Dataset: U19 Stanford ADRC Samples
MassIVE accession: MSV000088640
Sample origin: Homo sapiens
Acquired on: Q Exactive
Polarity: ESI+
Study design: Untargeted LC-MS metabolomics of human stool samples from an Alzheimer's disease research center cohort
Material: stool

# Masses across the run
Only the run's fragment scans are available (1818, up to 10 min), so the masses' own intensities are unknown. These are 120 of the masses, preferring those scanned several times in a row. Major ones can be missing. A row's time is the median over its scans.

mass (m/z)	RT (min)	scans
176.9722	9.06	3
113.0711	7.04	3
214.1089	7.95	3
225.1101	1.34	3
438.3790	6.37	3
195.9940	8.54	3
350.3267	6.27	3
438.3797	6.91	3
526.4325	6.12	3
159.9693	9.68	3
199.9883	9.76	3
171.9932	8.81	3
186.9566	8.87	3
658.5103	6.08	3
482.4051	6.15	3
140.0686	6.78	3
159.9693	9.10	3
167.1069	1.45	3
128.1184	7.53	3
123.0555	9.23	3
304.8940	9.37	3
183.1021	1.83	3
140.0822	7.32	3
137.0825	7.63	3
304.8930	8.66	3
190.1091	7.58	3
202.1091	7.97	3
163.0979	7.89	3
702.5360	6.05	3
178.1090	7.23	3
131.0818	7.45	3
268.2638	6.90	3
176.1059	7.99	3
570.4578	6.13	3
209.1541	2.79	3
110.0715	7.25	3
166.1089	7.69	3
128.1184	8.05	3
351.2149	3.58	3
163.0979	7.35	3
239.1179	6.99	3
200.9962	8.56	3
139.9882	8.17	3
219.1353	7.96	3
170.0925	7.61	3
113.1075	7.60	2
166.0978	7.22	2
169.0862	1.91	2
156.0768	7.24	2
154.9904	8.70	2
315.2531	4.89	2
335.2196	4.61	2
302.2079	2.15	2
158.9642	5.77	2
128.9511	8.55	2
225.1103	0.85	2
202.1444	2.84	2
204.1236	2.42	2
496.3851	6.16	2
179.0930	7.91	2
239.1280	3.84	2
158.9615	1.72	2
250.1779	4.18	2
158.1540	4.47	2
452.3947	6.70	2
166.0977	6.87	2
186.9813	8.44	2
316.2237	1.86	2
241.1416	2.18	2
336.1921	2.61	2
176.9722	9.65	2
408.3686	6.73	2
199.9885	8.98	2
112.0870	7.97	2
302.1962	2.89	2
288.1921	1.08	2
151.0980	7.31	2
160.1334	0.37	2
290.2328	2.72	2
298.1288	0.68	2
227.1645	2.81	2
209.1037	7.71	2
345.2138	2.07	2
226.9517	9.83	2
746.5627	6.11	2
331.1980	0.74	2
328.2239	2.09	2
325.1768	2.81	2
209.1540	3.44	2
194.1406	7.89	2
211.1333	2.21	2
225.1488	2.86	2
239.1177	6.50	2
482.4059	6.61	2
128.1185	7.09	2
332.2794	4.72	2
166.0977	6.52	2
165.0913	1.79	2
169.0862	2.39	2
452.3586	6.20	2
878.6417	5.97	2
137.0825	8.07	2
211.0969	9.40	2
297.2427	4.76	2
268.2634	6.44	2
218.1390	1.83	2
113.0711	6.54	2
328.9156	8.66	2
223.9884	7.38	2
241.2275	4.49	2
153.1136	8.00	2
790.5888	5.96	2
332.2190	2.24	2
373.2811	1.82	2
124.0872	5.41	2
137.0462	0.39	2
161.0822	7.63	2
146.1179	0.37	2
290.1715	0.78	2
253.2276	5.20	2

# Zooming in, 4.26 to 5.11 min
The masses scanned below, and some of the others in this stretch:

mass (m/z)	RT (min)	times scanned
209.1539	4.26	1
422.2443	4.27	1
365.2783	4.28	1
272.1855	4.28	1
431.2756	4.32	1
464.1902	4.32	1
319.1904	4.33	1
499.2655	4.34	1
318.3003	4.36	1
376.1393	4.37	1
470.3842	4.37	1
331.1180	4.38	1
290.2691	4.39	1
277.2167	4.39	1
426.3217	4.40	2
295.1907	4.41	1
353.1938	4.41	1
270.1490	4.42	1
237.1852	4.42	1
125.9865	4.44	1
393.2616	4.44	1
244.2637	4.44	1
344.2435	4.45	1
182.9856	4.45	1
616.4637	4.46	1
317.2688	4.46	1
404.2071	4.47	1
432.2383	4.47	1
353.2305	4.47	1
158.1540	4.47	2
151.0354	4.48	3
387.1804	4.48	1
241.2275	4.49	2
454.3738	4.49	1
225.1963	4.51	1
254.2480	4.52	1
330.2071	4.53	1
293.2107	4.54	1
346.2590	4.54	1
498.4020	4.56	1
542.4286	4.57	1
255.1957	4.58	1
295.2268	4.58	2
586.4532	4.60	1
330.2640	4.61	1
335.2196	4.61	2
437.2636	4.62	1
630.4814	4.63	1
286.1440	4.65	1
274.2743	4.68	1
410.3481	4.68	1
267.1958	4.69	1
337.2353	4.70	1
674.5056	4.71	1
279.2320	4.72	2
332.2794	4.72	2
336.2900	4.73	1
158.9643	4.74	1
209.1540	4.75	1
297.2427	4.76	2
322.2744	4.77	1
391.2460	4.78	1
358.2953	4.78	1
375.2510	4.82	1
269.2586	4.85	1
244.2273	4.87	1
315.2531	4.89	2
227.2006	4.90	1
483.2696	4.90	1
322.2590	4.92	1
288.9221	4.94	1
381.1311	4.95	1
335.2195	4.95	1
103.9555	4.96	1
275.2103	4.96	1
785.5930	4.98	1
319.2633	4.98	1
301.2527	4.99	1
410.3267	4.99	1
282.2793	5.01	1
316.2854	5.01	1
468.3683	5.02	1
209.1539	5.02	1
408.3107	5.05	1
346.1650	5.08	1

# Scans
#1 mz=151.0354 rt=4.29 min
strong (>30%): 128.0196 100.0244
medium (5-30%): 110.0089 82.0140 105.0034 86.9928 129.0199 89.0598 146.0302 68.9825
Probably not a sample metabolite as such: magnesium adduct ion, MgC5H7N2O2+. (p = 0.79)

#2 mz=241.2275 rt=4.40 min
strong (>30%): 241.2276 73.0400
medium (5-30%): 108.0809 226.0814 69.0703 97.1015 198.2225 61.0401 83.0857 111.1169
Likely formula C14H28N2O ([M+H]+, ion C14H29N2O+). (p = 0.86).
Possible structures for C14H28N2O [M+H]+ (probability): 5,5-dipentyl-1,3-diazinan-2-one, CCCCCC1(CCCCC)CNC(=O)NC1: 8%; 4-undecylimidazolidin-2-one, CCCCCCCCCCCC1CNC(=O)N1: 8%; something else: 84%
Fragment ions: m/z 241.2276 C14H29N2O+ (precursor); m/z 198.2225 C13H28N+ loss of HNCO; m/z 111.1169 C8H15+; m/z 108.0809 C7H10N+; m/z 97.1015 C7H13+; m/z 83.0857 C6H11+; m/z 73.0400 C2H5N2O+; m/z 69.0703 C5H9+

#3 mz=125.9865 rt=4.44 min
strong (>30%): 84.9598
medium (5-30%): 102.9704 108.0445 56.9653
Probably not a sample metabolite as such: calcium adduct ion, CaC3H4NO2+. (p = 0.65)

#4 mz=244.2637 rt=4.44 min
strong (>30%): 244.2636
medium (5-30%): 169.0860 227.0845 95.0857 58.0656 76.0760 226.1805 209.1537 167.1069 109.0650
Likely formula C15H33NO ([M+H]+, ion C15H34NO+).

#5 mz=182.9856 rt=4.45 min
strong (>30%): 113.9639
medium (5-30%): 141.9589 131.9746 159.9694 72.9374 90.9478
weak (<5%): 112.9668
Likely inorganic or metal-containing ion. (p = 0.80)

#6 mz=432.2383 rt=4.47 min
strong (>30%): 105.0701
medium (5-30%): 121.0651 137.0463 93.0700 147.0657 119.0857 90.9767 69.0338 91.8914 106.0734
Ion formula probably C24H34NO6+. A better scan would help confirm this. (p = 0.82).
Fragment ions: m/z 147.0657 C6H11O4+; m/z 121.0651 C8H9O+; m/z 119.0857 C9H11+; m/z 105.0701 C8H9+; m/z 93.0700 C7H9+; m/z 69.0338 C4H5O+

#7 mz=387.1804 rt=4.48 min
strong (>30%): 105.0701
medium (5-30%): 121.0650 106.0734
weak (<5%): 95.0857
Likely formula C22H26O6 ([M+H]+, ion C22H27O6+). (p = 0.89).
Possible structures for C22H26O6 [M+H]+ (probability): Cc1ccc(C2OC3COC(c4ccc(C)cc4)OC3C(C(O)CO)O2)cc1: 51%; Cc1ccc(C2OCC(C3OC(c4ccc(C)cc4)OC3C(O)CO)O2)cc1: 5%; Cc1ccc(C2OCC(C(O)C(O)C3COC(c4ccc(C)cc4)O3)O2)cc1: 4%; something else: 40%
Fragment ions: m/z 121.0650 C8H9O+; m/z 105.0701 C8H9+; m/z 95.0857 C7H11+

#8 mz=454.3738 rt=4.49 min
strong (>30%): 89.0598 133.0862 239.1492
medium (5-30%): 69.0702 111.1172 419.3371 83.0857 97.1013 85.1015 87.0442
Tentatively CCCCCCCCCCCOCCOCCOCCOCCOCCOCCO or a related isomer (C23H48O7, [M+NH4]+). (p = 0.52).
Fragment ions: m/z 419.3371 C23H47O6+ loss of H2O + NH3; m/z 239.1492 C10H23O6+; m/z 133.0862 C6H13O3+; m/z 111.1172 C8H15+; m/z 97.1013 C7H13+; m/z 89.0598 C4H9O2+; m/z 87.0442 C4H7O2+; m/z 85.1015 C6H13+; m/z 83.0857 C6H11+; m/z 69.0702 C5H9+

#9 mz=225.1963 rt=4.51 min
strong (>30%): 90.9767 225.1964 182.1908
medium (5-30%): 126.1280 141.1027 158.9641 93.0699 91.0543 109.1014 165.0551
Ion formula probably C13H25N2O+. This spectrum alone may not be enough to confirm it.

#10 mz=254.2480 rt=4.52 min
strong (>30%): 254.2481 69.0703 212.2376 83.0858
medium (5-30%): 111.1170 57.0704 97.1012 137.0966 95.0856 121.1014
Likely formula C16H31NO ([M+H]+, ion C16H32NO+). (p = 0.85).
Possible structures for C16H31NO [M+H]+ (probability): N-[(E)-tetradec-2-enyl]acetamide, CCCCCCCCCCCC=CCNC(C)=O: 22%; something else: 78%
Fragment ions: m/z 254.2481 C16H32NO+ (precursor); m/z 212.2376 C14H30N+ loss of C2H2O; m/z 137.0966 C9H13O+; m/z 121.1014 C9H13+; m/z 111.1170 C8H15+; m/z 97.1012 C7H13+; m/z 95.0856 C7H11+; m/z 83.0858 C6H11+; m/z 69.0703 C5H9+; m/z 57.0704 C4H9+

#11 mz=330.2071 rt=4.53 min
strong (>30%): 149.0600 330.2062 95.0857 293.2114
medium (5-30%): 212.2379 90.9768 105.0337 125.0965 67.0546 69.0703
The ion is C20H28NO3+. A better scan would help confirm this. (p = 0.95).
Fragment ions: m/z 330.2062 C20H28NO3+ (precursor); m/z 149.0600 C9H9O2+; m/z 125.0965 C8H13O+; m/z 105.0337 C7H5O+; m/z 95.0857 C7H11+; m/z 69.0703 C5H9+; m/z 67.0546 C5H7+

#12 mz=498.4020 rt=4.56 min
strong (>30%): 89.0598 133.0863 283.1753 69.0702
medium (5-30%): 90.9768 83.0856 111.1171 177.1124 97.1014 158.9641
Likely formula C25H52O8 ([M+NH4]+, ion C25H56NO8+). (p = 0.85).
Possible structures for C25H52O8 [M+NH4]+ (probability): CCCCCCCCCCCC(O)COCCOCCOCCOCCOCCOCCO (in silico): 10%; CCCCCCCCCCCOCCOCCOCCOCCOCCOCCOCCO: 4%; something else: 86%
Fragment ions: m/z 283.1753 C12H27O7+; m/z 177.1124 C8H17O4+; m/z 133.0863 C6H13O3+; m/z 111.1171 C8H15+; m/z 97.1014 C7H13+; m/z 89.0598 C4H9O2+; m/z 83.0856 C6H11+; m/z 69.0702 C5H9+

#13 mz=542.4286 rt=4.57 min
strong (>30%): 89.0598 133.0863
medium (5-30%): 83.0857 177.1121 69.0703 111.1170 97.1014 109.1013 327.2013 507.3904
Likely formula C27H56O9 ([M+NH4]+, ion C27H60NO9+). A better scan would help confirm this. (p = 0.81).
Possible structures for C27H56O9 [M+NH4]+ (probability): CCCCCCCCCCCC(O)COCCOCCOCCOCCOCCOCCOCCO (in silico): 7%; CCCCCCCCCCCCOCOCCOCCOCCOCCOCCOCCOCCO: 4%; something else: 89%
Fragment ions: m/z 507.3904 C27H55O8+ loss of H2O + NH3; m/z 327.2013 C14H31O8+; m/z 177.1121 C8H17O4+; m/z 133.0863 C6H13O3+; m/z 111.1170 C8H15+; m/z 109.1013 C8H13+; m/z 97.1014 C7H13+; m/z 89.0598 C4H9O2+; m/z 83.0857 C6H11+; m/z 69.0703 C5H9+

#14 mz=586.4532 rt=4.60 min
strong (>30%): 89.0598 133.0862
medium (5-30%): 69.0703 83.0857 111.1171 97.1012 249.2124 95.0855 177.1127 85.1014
Likely formula C29H60O10 ([M+NH4]+, ion C29H64NO10+). (p = 0.94).
Possible structures for C29H60O10 [M+NH4]+ (probability): CCCCCCCCCCCC(O)COCCOCCOCCOCCOCCOCCOCCOCCO (in silico): 11%; CCCCCCCCCCCOCCOCCOCCOCCOCCOCCOCCOCCOCCO: 5%; something else: 84%
Fragment ions: m/z 177.1127 C8H17O4+; m/z 133.0862 C6H13O3+; m/z 111.1171 C8H15+; m/z 97.1012 C7H13+; m/z 95.0855 C7H11+; m/z 89.0598 C4H9O2+; m/z 85.1014 C6H13+; m/z 83.0857 C6H11+; m/z 69.0703 C5H9+

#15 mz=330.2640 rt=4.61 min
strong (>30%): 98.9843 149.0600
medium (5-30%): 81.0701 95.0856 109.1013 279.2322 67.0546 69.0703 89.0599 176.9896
Likely formula C18H32O4 ([M+NH4]+, ion C18H36NO4+). (p = 0.96).
Fragment ions: m/z 149.0600 C9H9O2+; m/z 109.1013 C8H13+; m/z 95.0856 C7H11+; m/z 81.0701 C6H9+; m/z 69.0703 C5H9+; m/z 67.0546 C5H7+

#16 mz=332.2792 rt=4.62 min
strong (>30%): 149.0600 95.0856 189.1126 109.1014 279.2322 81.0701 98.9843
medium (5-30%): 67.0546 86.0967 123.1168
Ion formula probably C18H38NO4+. (p = 0.86).
Fragment ions: m/z 279.2322 C18H31O2+ loss of 2 H2O + NH3; m/z 189.1126 C9H17O4+; m/z 123.1168 C9H15+; m/z 109.1014 C8H13+; m/z 95.0856 C7H11+; m/z 81.0701 C6H9+; m/z 67.0546 C5H7+

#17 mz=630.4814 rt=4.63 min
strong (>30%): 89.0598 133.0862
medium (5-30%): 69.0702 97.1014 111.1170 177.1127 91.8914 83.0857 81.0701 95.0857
Likely formula C31H64O11 ([M+NH4]+, ion C31H68NO11+). (p = 0.91).
Possible structures for C31H64O11 [M+NH4]+ (probability): CCCCCCCCCCCC(O)COCCOCCOCCOCCOCCOCCOCCOCCOCCO (in silico): 7%; CCCCCCCCCCCOCCOCCOCCOCCOCCOCCOCCOCCOCCOCCO: 3%; something else: 90%
Fragment ions: m/z 177.1127 C8H17O4+; m/z 133.0862 C6H13O3+; m/z 111.1170 C8H15+; m/z 97.1014 C7H13+; m/z 95.0857 C7H11+; m/z 89.0598 C4H9O2+; m/z 83.0857 C6H11+; m/z 81.0701 C6H9+; m/z 69.0702 C5H9+

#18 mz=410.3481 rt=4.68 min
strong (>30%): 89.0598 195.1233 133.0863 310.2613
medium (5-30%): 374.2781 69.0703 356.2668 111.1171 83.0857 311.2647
Likely formula C21H44O6 ([M+NH4]+, ion C21H48NO6+). A better scan would help confirm this. (p = 0.82).
Fragment ions: m/z 195.1233 C8H19O5+; m/z 111.1171 C8H15+; m/z 83.0857 C6H11+; m/z 69.0703 C5H9+

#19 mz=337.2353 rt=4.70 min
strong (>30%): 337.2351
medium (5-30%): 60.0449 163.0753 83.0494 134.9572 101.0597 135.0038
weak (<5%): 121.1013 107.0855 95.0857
Ion formula probably C18H34NaO4+.

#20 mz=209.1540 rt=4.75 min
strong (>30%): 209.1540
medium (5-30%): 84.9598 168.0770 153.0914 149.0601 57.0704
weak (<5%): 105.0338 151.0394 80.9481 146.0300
The ion is C13H21O2+. Another ion of the same compound would help confirm this.

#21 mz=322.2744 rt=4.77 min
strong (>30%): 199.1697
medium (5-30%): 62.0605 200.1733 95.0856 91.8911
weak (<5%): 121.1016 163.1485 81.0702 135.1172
A weak lead: NAE 18:3, C20H35NO2, [M+H]+. (p = 0.54).
Fragment ions: m/z 199.1697 C12H23O2+; m/z 163.1485 C12H19+; m/z 135.1172 C10H15+; m/z 121.1016 C9H13+; m/z 95.0856 C7H11+; m/z 81.0702 C6H9+; m/z 62.0605 C2H8NO+

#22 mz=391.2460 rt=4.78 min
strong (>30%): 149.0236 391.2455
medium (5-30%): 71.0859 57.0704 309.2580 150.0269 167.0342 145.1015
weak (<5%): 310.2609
Likely formula C21H36O5 ([M+Na]+, ion C21H36NaO5+). A better scan would help confirm this. (p = 0.75).
Fragment ions: m/z 391.2455 C21H36NaO5+ (precursor); m/z 167.0342 C8H7O4+; m/z 149.0236 C8H5O3+; m/z 145.1015 C11H13+; m/z 71.0859 C5H11+; m/z 57.0704 C4H9+

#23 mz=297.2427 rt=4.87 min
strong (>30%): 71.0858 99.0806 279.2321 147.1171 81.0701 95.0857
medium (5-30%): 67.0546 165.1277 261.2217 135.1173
The ion is C18H33O3+. (p = 1.00).
Fragment ions: m/z 279.2321 C18H31O2+ loss of H2O; m/z 261.2217 C18H29O+ loss of 2 H2O; m/z 165.1277 C11H17O+; m/z 147.1171 C11H15+; m/z 135.1173 C10H15+; m/z 99.0806 C6H11O+; m/z 95.0857 C7H11+; m/z 81.0701 C6H9+; m/z 71.0858 C5H11+; m/z 67.0546 C5H7+

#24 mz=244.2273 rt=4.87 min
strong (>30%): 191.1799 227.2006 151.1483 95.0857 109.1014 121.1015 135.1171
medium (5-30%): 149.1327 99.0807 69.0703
The ion is C14H30NO2+. (p = 1.00).
Fragment ions: m/z 227.2006 C14H27O2+ loss of NH3; m/z 191.1799 C14H23+ loss of 2 H2O + NH3; m/z 151.1483 C11H19+; m/z 149.1327 C11H17+; m/z 121.1015 C9H13+; m/z 109.1014 C8H13+; m/z 99.0807 C6H11O+; m/z 95.0857 C7H11+; m/z 69.0703 C5H9+

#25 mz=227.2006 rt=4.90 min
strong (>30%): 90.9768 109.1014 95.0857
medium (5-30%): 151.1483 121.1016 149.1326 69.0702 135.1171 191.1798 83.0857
Likely formula C14H26O2 ([M+H]+, ion C14H27O2+). (p = 0.97).
Fragment ions: m/z 191.1798 C14H23+ loss of 2 H2O; m/z 151.1483 C11H19+ loss of C3H8O2; m/z 149.1326 C11H17+; m/z 121.1016 C9H13+; m/z 109.1014 C8H13+; m/z 95.0857 C7H11+; m/z 83.0857 C6H11+; m/z 69.0702 C5H9+

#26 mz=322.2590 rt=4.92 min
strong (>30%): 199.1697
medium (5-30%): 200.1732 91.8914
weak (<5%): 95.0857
Likely formula C16H32O5 ([M+NH4]+, ion C16H36NO5+). Much of the strong signal is not assigned to this ion.

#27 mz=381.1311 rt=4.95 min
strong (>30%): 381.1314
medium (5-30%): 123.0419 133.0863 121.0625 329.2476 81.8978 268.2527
Ion formula probably C20H22NaO6+. (p = 0.87).
Possible structures for C20H22O6 [M+Na]+ (probability): COc1ccc(CC2COc3cc(OC)c(OC)c(OC)c3C2=O)cc1: 7%; COc1ccccc1CC1COc2cc(OC)c(OC)c(OC)c2C1=O (in silico): 3%; something else: 90%
Fragment ions: m/z 381.1314 C20H22NaO6+ (precursor); m/z 133.0863 C6H13O3+; m/z 123.0419 C5H8NaO2+; m/z 121.0625 C6H10NaO+

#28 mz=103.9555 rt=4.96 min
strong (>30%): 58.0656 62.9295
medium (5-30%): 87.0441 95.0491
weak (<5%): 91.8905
Not annotated.

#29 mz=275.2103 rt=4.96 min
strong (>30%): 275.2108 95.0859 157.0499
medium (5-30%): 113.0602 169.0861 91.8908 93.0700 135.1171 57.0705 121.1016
Ion formula probably C15H28N2NaO+. Another ion of the same compound would help confirm this. (p = 0.74).
Fragment ions: m/z 275.2108 C15H28N2NaO+ (precursor); m/z 135.1171 C10H15+; m/z 121.1016 C9H13+; m/z 95.0859 C7H11+; m/z 93.0700 C7H9+; m/z 57.0705 C4H9+

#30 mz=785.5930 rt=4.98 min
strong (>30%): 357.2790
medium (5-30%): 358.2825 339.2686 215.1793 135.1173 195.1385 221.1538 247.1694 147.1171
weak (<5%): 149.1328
The ion is C48H81O8+. (p = 1.00). Class: Steroids and steroid derivatives.
Fragment ions: m/z 357.2790 C24H37O2+; m/z 339.2686 C24H35O+; m/z 247.1694 C16H23O2+; m/z 221.1538 C14H21O2+; m/z 215.1793 C16H23+; m/z 195.1385 C12H19O2+; m/z 149.1328 C11H17+; m/z 147.1171 C11H15+; m/z 135.1173 C10H15+

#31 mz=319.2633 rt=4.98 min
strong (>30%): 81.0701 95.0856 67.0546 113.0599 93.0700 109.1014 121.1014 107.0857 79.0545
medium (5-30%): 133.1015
The ion is C21H35O2+. (p = 1.00).
Fragment ions: m/z 133.1015 C10H13+; m/z 121.1014 C9H13+; m/z 113.0599 C6H9O2+; m/z 109.1014 C8H13+; m/z 107.0857 C8H11+; m/z 95.0856 C7H11+; m/z 93.0700 C7H9+; m/z 81.0701 C6H9+; m/z 79.0545 C6H7+; m/z 67.0546 C5H7+

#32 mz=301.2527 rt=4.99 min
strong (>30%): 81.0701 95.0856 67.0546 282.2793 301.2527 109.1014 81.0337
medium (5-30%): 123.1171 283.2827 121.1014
Ion formula probably C21H33O+. (p = 0.87).
Fragment ions: m/z 301.2527 C21H33O+ (precursor); m/z 123.1171 C9H15+; m/z 121.1014 C9H13+; m/z 109.1014 C8H13+; m/z 95.0856 C7H11+; m/z 81.0701 C6H9+; m/z 81.0337 C5H5O+; m/z 67.0546 C5H7+

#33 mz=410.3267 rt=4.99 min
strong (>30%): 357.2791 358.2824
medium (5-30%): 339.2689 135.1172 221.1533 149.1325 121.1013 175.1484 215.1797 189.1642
[M+NH4]+ of C24H40O4; probably Deoxycholic acid, CC(CCC(=O)O)C1CCC2C3CCC4CC(O)CCC4(C)C3CC(O)C12C or a near isomer. (p = 0.83).
Possible structures for C24H40O4 [M+NH4]+ (probability): Deoxycholic acid, CC(CCC(=O)O)C1CCC2C3CCC4CC(O)CCC4(C)C3CC(O)C12C: 40%; Hyodeoxycholic acid, CC(CCC(=O)O)C1CCC2C3CC(O)C4CC(O)CCC4(C)C3CCC12C: 8%; ChenoDeoxyCholic acid, CC(CCC(=O)O)C1CCC2C3C(O)CC4CC(O)CCC4(C)C3CCC12C: 8%; CC(CCC(=O)O)C1CCC2C3CCC4CC(O)CCC4(C)C3C(O)CC12C: 4%; 11beta,12beta-Dihydroxy-5beta-cholan-24-oic Acid, CC(CCC(=O)O)C1CCC2C3CCC4CCCCC4(C)C3C(O)C(O)C12C: 4%; something else: 36%
Fragment ions: m/z 357.2791 C24H37O2+ loss of 2 H2O + NH3; m/z 339.2689 C24H35O+; m/z 221.1533 C14H21O2+; m/z 215.1797 C16H23+; m/z 189.1642 C14H21+; m/z 175.1484 C13H19+; m/z 149.1325 C11H17+; m/z 135.1172 C10H15+; m/z 121.1013 C9H13+

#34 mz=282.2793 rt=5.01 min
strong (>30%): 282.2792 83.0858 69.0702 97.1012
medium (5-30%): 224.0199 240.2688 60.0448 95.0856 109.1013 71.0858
The ion is C18H36NO+. (p = 1.00).
Fragment ions: m/z 282.2792 C18H36NO+ (precursor); m/z 240.2688 C16H34N+ loss of C2H2O; m/z 109.1013 C8H13+; m/z 97.1012 C7H13+; m/z 95.0856 C7H11+; m/z 83.0858 C6H11+; m/z 71.0858 C5H11+; m/z 69.0702 C5H9+; m/z 60.0448 C2H6NO+

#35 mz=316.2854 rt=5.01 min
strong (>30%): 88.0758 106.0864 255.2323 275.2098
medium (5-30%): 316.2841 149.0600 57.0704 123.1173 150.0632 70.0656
Tentatively N,N-bis(2-hydroxyethyl)tetradecanamide, CCCCCCCCCCCCCC(=O)N(CCO)CCO or a related isomer (C18H37NO3, [M+H]+). (p = 0.55). Class: Fatty Acyls.
Fragment ions: m/z 316.2841 C18H38NO3+ (precursor); m/z 255.2323 C16H31O2+ loss of C2H7NO; m/z 123.1173 C9H15+; m/z 106.0864 C4H12NO2+; m/z 88.0758 C4H10NO+; m/z 70.0656 C4H8N+; m/z 57.0704 C4H9+

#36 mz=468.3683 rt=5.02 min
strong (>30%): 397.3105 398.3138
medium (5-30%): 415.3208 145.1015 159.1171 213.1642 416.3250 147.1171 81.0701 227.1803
[M+NH4]+ of C27H46O5, probably trihydroxycholestanoic acid, CC(CCCC(C)C1CCC2C3C(O)CC4CC(O)CCC4(C)C3CC(O)C12C)C(=O)O. (p = 0.77). Class: Steroids and steroid derivatives.
Possible structures for C27H46O5 [M+NH4]+ (probability): trihydroxycholestanoic acid, CC(CCCC(C)C1CCC2C3C(O)CC4CC(O)CCC4(C)C3CC(O)C12C)C(=O)O: 77%; CC(CCCC(C)C1CC(O)C2C3C(O)CC4CC(O)CCC4(C)C3CCC12C)C(=O)O: 3%; something else: 20%
Fragment ions: m/z 415.3208 C27H43O3+ loss of 2 H2O + NH3; m/z 397.3105 C27H41O2+; m/z 227.1803 C17H23+; m/z 213.1642 C16H21+; m/z 159.1171 C12H15+; m/z 147.1171 C11H15+; m/z 145.1015 C11H13+; m/z 81.0701 C6H9+

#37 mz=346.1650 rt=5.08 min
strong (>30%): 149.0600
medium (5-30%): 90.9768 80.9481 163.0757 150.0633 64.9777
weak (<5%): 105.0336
Likely formula C19H20O5 ([M+NH4]+, ion C19H24NO5+). (p = 0.96).
Possible structures for C19H20O5 [M+NH4]+ (probability): 3-(2-benzoyloxyethoxy)propyl benzoate, O=C(OCCCOCCOC(=O)c1ccccc1)c1ccccc1: 29%; 2-(2-benzoyloxypropoxy)ethyl benzoate, CC(COCCOC(=O)c1ccccc1)OC(=O)c1ccccc1: 20%; 2-(1-benzoyloxypropan-2-yloxy)ethyl benzoate, CC(COC(=O)c1ccccc1)OCCOC(=O)c1ccccc1: 6%; something else: 45%
Fragment ions: m/z 163.0757 C10H11O2+; m/z 149.0600 C9H9O2+; m/z 105.0336 C7H5O+

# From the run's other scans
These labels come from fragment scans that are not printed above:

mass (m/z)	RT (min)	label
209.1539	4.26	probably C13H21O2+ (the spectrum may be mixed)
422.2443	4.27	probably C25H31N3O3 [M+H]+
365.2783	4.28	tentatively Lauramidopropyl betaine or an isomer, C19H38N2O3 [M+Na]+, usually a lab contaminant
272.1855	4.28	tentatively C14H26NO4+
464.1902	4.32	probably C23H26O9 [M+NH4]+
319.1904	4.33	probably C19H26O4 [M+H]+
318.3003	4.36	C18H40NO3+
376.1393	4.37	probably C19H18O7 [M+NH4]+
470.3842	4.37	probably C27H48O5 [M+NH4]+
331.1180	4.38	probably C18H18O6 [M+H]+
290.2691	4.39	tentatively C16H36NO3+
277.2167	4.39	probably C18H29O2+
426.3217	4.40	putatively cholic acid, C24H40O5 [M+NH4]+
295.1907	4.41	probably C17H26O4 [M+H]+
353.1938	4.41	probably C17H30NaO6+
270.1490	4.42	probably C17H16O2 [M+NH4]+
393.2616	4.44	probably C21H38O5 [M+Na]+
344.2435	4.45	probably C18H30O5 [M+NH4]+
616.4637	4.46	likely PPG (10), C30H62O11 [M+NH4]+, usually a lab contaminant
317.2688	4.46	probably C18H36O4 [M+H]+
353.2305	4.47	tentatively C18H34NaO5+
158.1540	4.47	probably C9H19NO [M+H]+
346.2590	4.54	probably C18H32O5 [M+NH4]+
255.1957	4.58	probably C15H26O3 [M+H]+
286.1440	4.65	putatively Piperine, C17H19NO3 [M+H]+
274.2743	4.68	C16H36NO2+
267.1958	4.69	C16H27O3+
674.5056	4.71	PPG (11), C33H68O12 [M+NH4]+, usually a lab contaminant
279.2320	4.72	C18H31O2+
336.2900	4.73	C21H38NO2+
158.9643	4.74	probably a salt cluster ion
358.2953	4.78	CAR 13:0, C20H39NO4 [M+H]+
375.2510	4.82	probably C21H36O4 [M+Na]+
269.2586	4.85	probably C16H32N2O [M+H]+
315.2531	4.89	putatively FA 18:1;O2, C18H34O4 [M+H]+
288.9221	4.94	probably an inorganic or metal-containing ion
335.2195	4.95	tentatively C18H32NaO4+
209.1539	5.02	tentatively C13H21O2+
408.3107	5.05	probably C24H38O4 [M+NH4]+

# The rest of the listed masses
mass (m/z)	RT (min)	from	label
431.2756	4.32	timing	probably [M+Na]+ of the molecule that gives 426.3217 (putatively cholic acid)
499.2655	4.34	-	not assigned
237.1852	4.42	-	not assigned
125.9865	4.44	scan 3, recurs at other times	probably a calcium adduct ion (perhaps background, or a peak's tail)
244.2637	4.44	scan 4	probably C15H33NO [M+H]+
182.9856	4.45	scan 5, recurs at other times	probably an inorganic or metal-containing ion (perhaps background, or a peak's tail)
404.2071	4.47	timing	probably [M+NH4]+ of the molecule that gives 387.1804 (C22H26O6)
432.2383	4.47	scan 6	tentatively C24H34NO6+
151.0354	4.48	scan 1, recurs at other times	probably a magnesium adduct ion (perhaps background, or a peak's tail)
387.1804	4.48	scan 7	probably C22H26O6 [M+H]+
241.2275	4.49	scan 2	probably C14H28N2O [M+H]+
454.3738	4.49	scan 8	tentatively CCCCCCCCCCCOCCOCCOCCOCCOCCOCCO or an isomer, C23H48O7 [M+NH4]+, usually a lab contaminant
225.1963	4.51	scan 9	tentatively C13H25N2O+
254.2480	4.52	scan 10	probably C16H31NO [M+H]+
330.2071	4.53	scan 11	probably C20H28NO3+
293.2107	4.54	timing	probably [M+H-2H2O]+ of the molecule that gives 346.2590 (C18H32O5)
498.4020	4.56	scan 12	probably C25H52O8 [M+NH4]+, in a PEG-type series, so probably a contaminant
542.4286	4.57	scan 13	probably C27H56O9 [M+NH4]+, in a PEG-type series, so probably a contaminant
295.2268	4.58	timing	probably [M+H-H2O]+ of the molecule that gives 330.2640 (C18H32O4)
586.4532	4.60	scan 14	probably C29H60O10 [M+NH4]+, in a PEG-type series, so probably a contaminant
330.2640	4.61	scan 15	probably C18H32O4 [M+NH4]+
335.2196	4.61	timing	probably [M+Na]+ of the molecule that gives 330.2640 (C18H32O4)
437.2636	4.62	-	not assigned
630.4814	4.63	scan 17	probably C31H64O11 [M+NH4]+, in a PEG-type series, so probably a contaminant
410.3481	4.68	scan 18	probably C21H44O6 [M+NH4]+
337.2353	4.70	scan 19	tentatively C18H34NaO4+
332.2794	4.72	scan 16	tentatively C18H38NO4+
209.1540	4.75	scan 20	probably C13H21O2+
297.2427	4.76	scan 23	C18H33O3+
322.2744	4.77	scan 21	tentatively NAE 18:3, C20H35NO2 [M+H]+
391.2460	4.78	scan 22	probably C21H36O5 [M+Na]+
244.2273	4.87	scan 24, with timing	probably [M+NH4]+ of the molecule that gives 227.2006 (C14H26O2)
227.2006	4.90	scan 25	probably C14H26O2 [M+H]+
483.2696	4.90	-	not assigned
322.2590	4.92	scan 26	probably C16H32O5 [M+NH4]+ (the spectrum may be mixed)
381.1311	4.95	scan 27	tentatively C20H22NaO6+
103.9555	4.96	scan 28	not assigned
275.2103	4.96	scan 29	tentatively C15H28N2NaO+
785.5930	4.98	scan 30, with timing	probably [2M+H]+ of the molecule that gives 410.3267 (likely Deoxycholic acid or an isomer)
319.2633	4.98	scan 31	C21H35O2+
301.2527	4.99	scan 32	tentatively C21H33O+
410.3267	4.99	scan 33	likely Deoxycholic acid or an isomer, C24H40O4 [M+NH4]+
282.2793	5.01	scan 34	C18H36NO+
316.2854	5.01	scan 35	tentatively N,N-bis(2-hydroxyethyl)tetradecanamide or an isomer, C18H37NO3 [M+H]+, usually a lab contaminant
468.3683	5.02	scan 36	likely trihydroxycholestanoic acid, C27H46O5 [M+NH4]+
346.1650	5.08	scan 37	probably C19H20O5 [M+NH4]+

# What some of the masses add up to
- At 4.40 min, 2 masses probably come from one molecule, putatively cholic acid (C24H40O5): 426.3217 [M+NH4]+ and 431.2756 [M+Na]+.
- At 4.48 min, 2 masses probably come from one molecule, C22H26O6: 387.1804 [M+H]+ and 404.2071 [M+NH4]+.
- At 4.54 min, 2 masses probably come from one molecule, C18H32O5: 346.2590 [M+NH4]+ and 293.2107 [M+H-2H2O]+.
- At 4.61 min, 3 masses probably come from one molecule, C18H32O4: 330.2640 [M+NH4]+, 335.2196 [M+Na]+ and 295.2268 [M+H-H2O]+.
- At 4.90 min, 2 masses probably come from one molecule, C14H26O2: 227.2006 [M+H]+ and 244.2273 [M+NH4]+.
- At 4.99 min, 2 masses probably come from one molecule, likely Deoxycholic acid or an isomer (C24H40O4): 410.3267 [M+NH4]+ and 785.5930 [2M+H]+.